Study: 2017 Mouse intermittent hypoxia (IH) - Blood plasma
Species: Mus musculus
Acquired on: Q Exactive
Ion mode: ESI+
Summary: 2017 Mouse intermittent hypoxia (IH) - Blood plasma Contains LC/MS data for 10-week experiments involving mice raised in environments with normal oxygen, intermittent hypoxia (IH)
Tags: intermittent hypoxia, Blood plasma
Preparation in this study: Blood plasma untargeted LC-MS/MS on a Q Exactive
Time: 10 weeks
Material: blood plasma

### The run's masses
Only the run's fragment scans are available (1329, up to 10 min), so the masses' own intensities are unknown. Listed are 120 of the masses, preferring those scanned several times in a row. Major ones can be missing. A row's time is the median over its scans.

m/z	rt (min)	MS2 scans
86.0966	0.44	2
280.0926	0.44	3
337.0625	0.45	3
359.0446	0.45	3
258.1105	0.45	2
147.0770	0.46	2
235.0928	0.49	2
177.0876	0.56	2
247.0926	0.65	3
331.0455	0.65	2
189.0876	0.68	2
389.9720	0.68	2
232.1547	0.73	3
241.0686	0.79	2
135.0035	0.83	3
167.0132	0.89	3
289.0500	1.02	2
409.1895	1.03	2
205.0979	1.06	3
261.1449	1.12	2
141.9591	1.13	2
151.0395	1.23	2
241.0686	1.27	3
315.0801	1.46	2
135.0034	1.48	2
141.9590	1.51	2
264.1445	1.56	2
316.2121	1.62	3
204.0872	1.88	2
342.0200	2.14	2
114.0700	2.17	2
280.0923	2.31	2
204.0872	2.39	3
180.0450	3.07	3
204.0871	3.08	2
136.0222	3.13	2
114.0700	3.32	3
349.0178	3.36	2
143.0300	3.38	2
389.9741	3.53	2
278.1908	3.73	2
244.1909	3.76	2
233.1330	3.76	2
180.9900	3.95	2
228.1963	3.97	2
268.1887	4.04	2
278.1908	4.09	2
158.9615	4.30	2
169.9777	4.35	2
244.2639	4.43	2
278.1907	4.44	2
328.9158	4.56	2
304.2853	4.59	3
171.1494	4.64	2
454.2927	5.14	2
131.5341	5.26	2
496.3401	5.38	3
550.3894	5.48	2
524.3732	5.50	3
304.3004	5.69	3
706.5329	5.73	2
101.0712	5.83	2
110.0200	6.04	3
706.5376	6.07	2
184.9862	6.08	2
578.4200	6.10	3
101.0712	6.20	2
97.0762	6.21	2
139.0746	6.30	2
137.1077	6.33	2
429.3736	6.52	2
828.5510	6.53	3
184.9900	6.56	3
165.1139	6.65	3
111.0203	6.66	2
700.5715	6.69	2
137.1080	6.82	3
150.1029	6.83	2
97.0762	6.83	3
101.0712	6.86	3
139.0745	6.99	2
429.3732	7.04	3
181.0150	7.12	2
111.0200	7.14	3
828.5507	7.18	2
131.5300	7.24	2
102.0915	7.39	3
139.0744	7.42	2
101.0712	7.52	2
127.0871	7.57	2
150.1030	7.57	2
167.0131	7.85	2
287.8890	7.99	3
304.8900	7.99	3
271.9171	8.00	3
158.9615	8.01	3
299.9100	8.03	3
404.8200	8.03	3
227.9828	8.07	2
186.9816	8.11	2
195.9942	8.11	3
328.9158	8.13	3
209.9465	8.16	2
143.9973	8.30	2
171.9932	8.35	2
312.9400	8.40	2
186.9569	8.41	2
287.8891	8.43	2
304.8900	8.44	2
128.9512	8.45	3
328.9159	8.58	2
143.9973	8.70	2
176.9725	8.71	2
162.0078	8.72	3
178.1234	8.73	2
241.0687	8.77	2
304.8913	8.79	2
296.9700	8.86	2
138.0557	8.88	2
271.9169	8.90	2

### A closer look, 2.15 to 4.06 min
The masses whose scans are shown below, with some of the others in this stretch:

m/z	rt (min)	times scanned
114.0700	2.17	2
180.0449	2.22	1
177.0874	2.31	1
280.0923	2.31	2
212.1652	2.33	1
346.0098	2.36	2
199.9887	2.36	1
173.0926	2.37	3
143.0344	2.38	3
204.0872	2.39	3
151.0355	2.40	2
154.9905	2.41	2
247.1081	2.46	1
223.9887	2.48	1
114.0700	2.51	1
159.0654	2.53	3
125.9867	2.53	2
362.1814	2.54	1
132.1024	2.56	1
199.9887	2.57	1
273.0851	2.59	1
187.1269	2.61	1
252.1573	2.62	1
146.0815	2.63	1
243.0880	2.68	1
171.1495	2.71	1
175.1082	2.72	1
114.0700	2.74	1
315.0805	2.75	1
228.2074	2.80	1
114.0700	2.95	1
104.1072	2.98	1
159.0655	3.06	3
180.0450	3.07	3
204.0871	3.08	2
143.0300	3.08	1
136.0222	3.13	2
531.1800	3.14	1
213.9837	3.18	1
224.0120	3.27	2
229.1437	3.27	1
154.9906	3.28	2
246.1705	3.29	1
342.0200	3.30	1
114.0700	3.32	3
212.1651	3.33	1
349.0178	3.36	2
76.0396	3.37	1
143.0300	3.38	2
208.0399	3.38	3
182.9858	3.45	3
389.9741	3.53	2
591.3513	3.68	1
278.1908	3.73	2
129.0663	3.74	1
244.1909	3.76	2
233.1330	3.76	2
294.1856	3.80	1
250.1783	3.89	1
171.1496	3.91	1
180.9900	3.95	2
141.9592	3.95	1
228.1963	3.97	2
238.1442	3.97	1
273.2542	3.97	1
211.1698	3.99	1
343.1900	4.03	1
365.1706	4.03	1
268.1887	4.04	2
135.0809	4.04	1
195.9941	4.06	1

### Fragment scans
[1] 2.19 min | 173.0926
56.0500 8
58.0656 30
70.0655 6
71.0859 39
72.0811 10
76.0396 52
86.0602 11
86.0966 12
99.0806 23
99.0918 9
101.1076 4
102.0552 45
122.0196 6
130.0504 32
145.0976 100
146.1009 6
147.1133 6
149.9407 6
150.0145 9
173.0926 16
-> C7H13N2O3+; most likely C7H12N2O3 as [M+H]+. No structure assigned. Estimated probability 0.81.
Fragment ions: 56.0500 C3H6N+ | 58.0656 C3H8N+ | 70.0655 C4H8N+ | 71.0859 C5H11+ | 72.0811 C4H10N+ | 76.0396 C2H6NO2+ | 86.0602 C4H8NO+ | 86.0966 C5H12N+ | 99.0806 C6H11O+ | 99.0918 C5H11N2+ | 101.1076 C5H13N2+ | 102.0552 C4H8NO2+ | 130.0504 C5H8NO3+ | 145.0976 C6H13N2O2+ | 173.0926 precursor
Structure candidates for C7H12N2O3 [M+H]+, most likely first: 2-(4-methyl-2-oxopiperazin-1-yl)acetic acid, CN1CCN(CC(=O)O)C(=O)C1: 9% | 1,4-dimethyl-5-oxopiperazine-2-carboxylic acid, CN1CC(C(=O)O)N(C)CC1=O: 4% | other: 87%

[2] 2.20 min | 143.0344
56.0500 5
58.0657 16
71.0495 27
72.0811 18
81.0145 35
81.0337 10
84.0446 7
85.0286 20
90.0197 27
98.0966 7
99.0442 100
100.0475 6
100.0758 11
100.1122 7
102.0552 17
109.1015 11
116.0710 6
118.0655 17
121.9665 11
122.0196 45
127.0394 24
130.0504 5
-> Tentative composition C6H7O4+. Some main peaks are unassigned, so the spectrum may be mixed.

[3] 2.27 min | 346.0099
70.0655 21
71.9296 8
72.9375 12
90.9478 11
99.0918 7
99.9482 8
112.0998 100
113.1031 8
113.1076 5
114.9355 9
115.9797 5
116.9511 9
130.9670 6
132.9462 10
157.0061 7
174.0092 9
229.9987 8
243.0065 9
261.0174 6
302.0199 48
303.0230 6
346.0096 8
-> Probably not a sample metabolite as such: iron adduct ion, FeC10H14N2O8+. Estimated probability 0.67.

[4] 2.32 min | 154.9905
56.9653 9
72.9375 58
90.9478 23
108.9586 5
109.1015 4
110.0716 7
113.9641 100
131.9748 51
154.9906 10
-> Likely inorganic or metal-containing ion. Estimated probability 0.80.

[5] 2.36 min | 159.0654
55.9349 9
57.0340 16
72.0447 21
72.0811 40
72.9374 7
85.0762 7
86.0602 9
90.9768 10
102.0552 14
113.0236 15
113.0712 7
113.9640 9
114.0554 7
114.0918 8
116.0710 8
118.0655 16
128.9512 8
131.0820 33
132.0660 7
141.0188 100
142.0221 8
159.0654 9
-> Composition C7H11O4+; not identified further. May be an in-source fragment. Some main peaks are unassigned, so the spectrum may be mixed.

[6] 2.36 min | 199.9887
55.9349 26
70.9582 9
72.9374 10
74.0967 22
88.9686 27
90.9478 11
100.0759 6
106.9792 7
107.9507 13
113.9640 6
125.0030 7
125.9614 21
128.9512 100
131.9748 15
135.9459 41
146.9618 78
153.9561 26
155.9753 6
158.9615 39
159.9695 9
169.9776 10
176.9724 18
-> Likely inorganic or metal-containing ion. Estimated probability 0.80.

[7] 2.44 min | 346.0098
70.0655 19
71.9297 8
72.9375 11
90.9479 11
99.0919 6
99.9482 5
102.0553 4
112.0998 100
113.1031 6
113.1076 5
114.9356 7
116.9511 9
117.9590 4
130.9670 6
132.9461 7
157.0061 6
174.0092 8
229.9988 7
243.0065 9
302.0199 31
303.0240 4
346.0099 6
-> Probably not a sample metabolite as such: iron adduct ion, FeC10H14N2O8+. Estimated probability 0.67.

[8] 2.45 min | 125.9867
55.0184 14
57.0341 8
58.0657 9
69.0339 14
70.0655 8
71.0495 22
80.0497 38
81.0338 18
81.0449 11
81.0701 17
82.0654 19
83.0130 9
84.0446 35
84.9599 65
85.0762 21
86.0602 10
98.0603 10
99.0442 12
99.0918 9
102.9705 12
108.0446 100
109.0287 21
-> No confident formula. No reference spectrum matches.

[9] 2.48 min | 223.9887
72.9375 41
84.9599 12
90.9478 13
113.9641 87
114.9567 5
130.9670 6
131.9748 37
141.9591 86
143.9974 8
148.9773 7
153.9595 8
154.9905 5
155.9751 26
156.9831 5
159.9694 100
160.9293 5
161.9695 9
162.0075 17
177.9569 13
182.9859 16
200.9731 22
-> Likely inorganic or metal-containing ion. Estimated probability 0.80.

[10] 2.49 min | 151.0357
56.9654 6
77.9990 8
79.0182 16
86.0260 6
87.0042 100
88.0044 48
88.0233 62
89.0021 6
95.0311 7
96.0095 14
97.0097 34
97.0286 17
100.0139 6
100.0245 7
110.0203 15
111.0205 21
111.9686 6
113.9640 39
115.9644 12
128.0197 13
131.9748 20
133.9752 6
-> No confident formula. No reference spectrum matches.

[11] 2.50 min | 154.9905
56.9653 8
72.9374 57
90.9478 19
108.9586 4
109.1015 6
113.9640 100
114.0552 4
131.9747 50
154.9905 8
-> Likely inorganic or metal-containing ion. Estimated probability 0.80.

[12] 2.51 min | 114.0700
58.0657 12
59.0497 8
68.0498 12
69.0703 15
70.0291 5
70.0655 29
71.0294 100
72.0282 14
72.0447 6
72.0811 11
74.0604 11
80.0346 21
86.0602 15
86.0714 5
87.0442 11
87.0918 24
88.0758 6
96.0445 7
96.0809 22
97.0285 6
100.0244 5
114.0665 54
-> Fragments with one fitting formula: 59.0497 C3H7O+. No confident formula. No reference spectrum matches.

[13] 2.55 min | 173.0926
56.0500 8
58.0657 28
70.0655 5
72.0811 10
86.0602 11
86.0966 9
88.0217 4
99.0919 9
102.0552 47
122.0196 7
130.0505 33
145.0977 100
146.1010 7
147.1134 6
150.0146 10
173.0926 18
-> C7H13N2O3+; most likely C7H12N2O3 as [M+H]+. No structure assigned. Estimated probability 0.85.
Fragment ions: 56.0500 C3H6N+ | 58.0657 C3H8N+ | 70.0655 C4H8N+ | 72.0811 C4H10N+ | 86.0602 C4H8NO+ | 86.0966 C5H12N+ | 99.0919 C5H11N2+ | 102.0552 C4H8NO2+ | 130.0505 C5H8NO3+ | 145.0977 C6H13N2O2+ | 173.0926 precursor
Structure candidates for C7H12N2O3 [M+H]+, most likely first: 2-(4-methyl-2-oxopiperazin-1-yl)acetic acid, CN1CCN(CC(=O)O)C(=O)C1: 10% | 1,4-dimethyl-5-oxopiperazine-2-carboxylic acid, CN1CC(C(=O)O)N(C)CC1=O: 4% | other: 86%

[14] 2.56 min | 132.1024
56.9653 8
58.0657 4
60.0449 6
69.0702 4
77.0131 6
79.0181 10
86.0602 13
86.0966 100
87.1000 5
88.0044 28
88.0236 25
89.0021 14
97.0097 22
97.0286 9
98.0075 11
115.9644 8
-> Tentatively Leucine, CC(C)CC(N)C(=O)O or a related isomer (C6H13NO2, [M+H]+). Estimated probability 0.64. Likely class: Carboxylic acids and derivatives.
Fragment ions: 58.0657 C3H8N+ | 60.0449 C2H6NO+ | 69.0702 C5H9+ | 86.0602 C4H8NO+ | 86.0966 C5H12N+

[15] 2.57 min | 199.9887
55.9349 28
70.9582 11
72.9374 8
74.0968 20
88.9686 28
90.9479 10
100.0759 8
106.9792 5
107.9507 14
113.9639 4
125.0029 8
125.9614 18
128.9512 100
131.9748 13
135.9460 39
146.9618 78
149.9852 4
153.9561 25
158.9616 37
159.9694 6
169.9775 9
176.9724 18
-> Likely inorganic or metal-containing ion. Estimated probability 0.80.

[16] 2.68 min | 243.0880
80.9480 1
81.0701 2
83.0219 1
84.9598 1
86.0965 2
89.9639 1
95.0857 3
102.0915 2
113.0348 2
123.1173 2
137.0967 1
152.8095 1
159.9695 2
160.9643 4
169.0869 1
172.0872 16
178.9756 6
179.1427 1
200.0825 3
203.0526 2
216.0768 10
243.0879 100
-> Tentatively lumichrome, Cc1cc2nc3[nH]c(=O)[nH]c(=O)c3nc2cc1C (C12H10N4O2, [M+H]+). Estimated probability 0.58. Likely class: Pteridines and derivatives.
Fragment ions: 113.0348 C4H5N2O2+ | 172.0872 C10H10N3+ | 200.0825 C11H10N3O+ | 216.0768 C11H10N3O2+ | 243.0879 precursor
Structure candidates for C12H10N4O2 [M+H]+, most likely first: lumichrome, Cc1cc2nc3[nH]c(=O)[nH]c(=O)c3nc2cc1C: 58% | 9,10-dimethylbenzo[g]pteridine-2,4-dione, Cc1cccc2nc3c(=O)[nH]c(=O)nc-3n(C)c12: 4% | other: 38%

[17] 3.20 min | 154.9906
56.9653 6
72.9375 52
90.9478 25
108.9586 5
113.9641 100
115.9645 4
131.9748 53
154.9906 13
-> Likely inorganic or metal-containing ion. Estimated probability 0.80.

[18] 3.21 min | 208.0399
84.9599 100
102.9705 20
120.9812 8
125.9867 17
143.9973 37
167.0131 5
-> Probably not a sample metabolite as such: calcium adduct ion, CaC7H10N3O2+. Estimated probability 0.80.

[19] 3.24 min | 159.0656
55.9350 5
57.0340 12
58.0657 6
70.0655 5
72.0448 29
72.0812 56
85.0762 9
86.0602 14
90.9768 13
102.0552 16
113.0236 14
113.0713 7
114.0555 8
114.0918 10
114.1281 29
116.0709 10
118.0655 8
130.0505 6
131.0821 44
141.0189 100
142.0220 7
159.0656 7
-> Composition C7H11O4+; not identified further. May be an in-source fragment. Some main peaks are unassigned, so the spectrum may be mixed.

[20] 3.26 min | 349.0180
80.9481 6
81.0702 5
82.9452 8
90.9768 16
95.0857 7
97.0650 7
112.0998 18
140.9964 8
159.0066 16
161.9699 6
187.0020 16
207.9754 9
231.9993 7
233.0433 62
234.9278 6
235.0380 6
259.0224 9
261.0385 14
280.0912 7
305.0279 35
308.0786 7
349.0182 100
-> Precursor loses CO2 to 305.0279. Fragments with one fitting formula: 95.0857 C7H11+, 81.0702 C6H9+. No confident formula. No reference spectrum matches.

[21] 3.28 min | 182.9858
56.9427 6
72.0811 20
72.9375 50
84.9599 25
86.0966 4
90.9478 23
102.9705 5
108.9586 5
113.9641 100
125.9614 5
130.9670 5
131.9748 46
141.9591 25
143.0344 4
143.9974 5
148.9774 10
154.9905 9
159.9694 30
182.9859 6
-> Likely inorganic or metal-containing ion. Estimated probability 0.80.

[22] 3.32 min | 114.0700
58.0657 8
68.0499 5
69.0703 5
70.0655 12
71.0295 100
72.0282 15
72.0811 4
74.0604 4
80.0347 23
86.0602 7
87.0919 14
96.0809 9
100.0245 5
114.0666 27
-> No confident formula. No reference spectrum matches.

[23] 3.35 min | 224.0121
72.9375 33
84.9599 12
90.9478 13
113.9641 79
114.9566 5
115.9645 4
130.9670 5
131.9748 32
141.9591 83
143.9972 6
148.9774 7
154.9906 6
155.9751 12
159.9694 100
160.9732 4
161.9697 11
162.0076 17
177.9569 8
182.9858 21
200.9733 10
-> Likely inorganic or metal-containing ion. Estimated probability 0.80.

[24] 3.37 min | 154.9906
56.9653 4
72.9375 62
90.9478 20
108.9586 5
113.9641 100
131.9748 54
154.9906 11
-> Likely inorganic or metal-containing ion. Estimated probability 0.80.

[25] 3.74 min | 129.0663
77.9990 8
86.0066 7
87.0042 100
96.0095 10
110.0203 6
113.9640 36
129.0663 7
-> Tentative composition C5H9N2O2+. This spectrum alone may not be enough to confirm it. Some main peaks are unassigned, so the spectrum may be mixed.

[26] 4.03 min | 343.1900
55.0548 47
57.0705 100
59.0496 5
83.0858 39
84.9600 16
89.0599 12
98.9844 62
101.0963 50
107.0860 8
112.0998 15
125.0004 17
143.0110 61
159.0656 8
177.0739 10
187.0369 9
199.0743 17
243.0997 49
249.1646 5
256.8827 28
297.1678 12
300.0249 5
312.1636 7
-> Tentatively bis(2-butoxyethyl) 2-hydroxyethyl phosphate, CCCCOCCOP(=O)(OCCO)OCCOCCCC or a related isomer (C14H31O7P, [M+H]+). Estimated probability 0.52. Likely class: Organic phosphoric acids and derivatives.
Fragment ions: 55.0548 C4H7+ | 57.0705 C4H9+ | 59.0496 C3H7O+ | 83.0858 C6H11+ | 89.0599 C4H9O2+ | 98.9844 H4O4P+ | 101.0963 C6H13O+ | 107.0860 C8H11+ | 125.0004 C2H6O4P+ | 143.0110 C2H8O5P+ | 159.0656 C7H11O4+ | 187.0369 C4H12O6P+ | 199.0743 C6H16O5P+ | 243.0997 C8H20O6P+
Structure candidates for C14H31O7P [M+H]+, most likely first: bis(2-butoxyethyl) 2-hydroxyethyl phosphate, CCCCOCCOP(=O)(OCCO)OCCOCCCC: 41% | CCCCOCCOCCOP(=O)(O)OCCOCCCC (in silico): 6% | other: 53%

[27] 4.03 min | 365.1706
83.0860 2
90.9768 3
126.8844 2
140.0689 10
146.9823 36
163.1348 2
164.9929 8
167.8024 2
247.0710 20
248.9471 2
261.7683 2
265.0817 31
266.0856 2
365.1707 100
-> Appears at about the same time as scan 26, and the two masses fit one molecule, C14H31O7P, as [M+H]+ there and [M+Na]+ here. [M+Na]+ of C14H31O7P, probably bis(2-butoxyethyl) 2-hydroxyethyl phosphate, CCCCOCCOP(=O)(OCCO)OCCOCCCC. Estimated probability 0.72. Likely class: Organic phosphoric acids and derivatives.
Fragment ions: 83.0860 C6H11+ | 146.9823 C2H5NaO4P+ | 164.9929 C2H7NaO5P+ | 247.0710 C8H17NaO5P+ | 265.0817 C8H19NaO6P+ | 365.1707 precursor
Structure candidates for C14H31O7P [M+Na]+, most likely first: bis(2-butoxyethyl) 2-hydroxyethyl phosphate, CCCCOCCOP(=O)(OCCO)OCCOCCCC: 72% | other: 28%

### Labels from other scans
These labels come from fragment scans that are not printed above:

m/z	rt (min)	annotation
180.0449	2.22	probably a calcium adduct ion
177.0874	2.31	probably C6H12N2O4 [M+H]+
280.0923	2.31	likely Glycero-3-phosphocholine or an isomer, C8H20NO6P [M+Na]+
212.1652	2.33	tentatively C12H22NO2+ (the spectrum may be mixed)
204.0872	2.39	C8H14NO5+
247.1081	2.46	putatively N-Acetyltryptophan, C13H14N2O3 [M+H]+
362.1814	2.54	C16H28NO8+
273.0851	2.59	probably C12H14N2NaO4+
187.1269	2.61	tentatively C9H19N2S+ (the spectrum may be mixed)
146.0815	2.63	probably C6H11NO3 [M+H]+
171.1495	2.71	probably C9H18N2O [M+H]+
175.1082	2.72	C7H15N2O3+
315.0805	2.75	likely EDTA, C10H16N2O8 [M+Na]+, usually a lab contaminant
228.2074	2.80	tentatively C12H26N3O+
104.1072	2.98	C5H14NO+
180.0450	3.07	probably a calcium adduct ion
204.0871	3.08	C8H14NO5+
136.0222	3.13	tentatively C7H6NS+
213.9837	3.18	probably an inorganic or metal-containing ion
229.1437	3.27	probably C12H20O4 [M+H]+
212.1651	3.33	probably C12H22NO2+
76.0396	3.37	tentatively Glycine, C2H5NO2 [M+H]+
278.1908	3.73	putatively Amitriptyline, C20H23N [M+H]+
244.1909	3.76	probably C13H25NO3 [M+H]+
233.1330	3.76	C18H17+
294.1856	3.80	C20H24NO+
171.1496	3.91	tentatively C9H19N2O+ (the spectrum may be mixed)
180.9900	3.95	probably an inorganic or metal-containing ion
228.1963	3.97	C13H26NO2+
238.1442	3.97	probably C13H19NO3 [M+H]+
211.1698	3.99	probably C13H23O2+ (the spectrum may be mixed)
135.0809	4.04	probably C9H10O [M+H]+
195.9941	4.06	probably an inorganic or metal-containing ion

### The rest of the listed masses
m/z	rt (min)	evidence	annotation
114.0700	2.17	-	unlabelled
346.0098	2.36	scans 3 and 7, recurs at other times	probably an iron adduct ion (perhaps background, or a peak's tail)
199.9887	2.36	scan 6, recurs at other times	probably an inorganic or metal-containing ion (perhaps background, or a peak's tail)
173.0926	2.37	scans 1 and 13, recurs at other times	probably C7H12N2O3 [M+H]+ (perhaps background, or a peak's tail)
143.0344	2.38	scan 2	tentatively C6H7O4+ (the spectrum may be mixed)
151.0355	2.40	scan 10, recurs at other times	unlabelled (perhaps background, or a peak's tail)
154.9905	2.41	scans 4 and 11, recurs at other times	probably an inorganic or metal-containing ion (perhaps background, or a peak's tail)
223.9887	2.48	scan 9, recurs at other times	probably an inorganic or metal-containing ion (perhaps background, or a peak's tail)
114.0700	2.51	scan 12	unlabelled
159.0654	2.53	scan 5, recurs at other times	probably C7H11O4+ (the spectrum may be mixed) (perhaps background, or a peak's tail)
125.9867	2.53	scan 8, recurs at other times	unlabelled (perhaps background, or a peak's tail)
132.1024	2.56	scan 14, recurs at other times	tentatively Leucine or an isomer, C6H13NO2 [M+H]+ (perhaps background, or a peak's tail)
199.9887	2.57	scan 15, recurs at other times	probably an inorganic or metal-containing ion (perhaps background, or a peak's tail)
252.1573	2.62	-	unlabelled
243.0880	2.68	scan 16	tentatively lumichrome, C12H10N4O2 [M+H]+
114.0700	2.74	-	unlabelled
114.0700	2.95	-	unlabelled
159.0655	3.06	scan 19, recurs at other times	probably C7H11O4+ (the spectrum may be mixed) (perhaps background, or a peak's tail)
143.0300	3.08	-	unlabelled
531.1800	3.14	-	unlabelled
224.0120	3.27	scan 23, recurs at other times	probably an inorganic or metal-containing ion (perhaps background, or a peak's tail)
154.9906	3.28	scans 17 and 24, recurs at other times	probably an inorganic or metal-containing ion (perhaps background, or a peak's tail)
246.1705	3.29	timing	probably [M+NH4]+ of the molecule that gives 229.1437 (C12H20O4)
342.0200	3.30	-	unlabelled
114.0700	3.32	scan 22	unlabelled
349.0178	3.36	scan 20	unlabelled
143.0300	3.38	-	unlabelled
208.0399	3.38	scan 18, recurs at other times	probably a calcium adduct ion (perhaps background, or a peak's tail)
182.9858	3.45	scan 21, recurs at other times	probably an inorganic or metal-containing ion (perhaps background, or a peak's tail)
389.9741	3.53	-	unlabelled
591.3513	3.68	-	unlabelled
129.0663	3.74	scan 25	tentatively C5H9N2O2+ (the spectrum may be mixed)
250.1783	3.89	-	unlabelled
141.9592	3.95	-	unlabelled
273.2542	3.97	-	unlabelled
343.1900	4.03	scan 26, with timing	probably [M+H]+ of the molecule that gives 365.1706 (likely bis(2-butoxyethyl) 2-hydroxyethyl phosphate), usually a lab contaminant
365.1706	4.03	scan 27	likely bis(2-butoxyethyl) 2-hydroxyethyl phosphate, C14H31O7P [M+Na]+, usually a lab contaminant
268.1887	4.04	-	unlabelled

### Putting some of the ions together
- At 3.27 min, 2 masses probably come from one molecule, C12H20O4: 229.1437 [M+H]+ and 246.1705 [M+NH4]+.
- At 4.03 min, 2 masses probably come from one molecule, likely bis(2-butoxyethyl) 2-hydroxyethyl phosphate (C14H31O7P), usually a lab contaminant: 365.1706 [M+Na]+ and 343.1900 [M+H]+.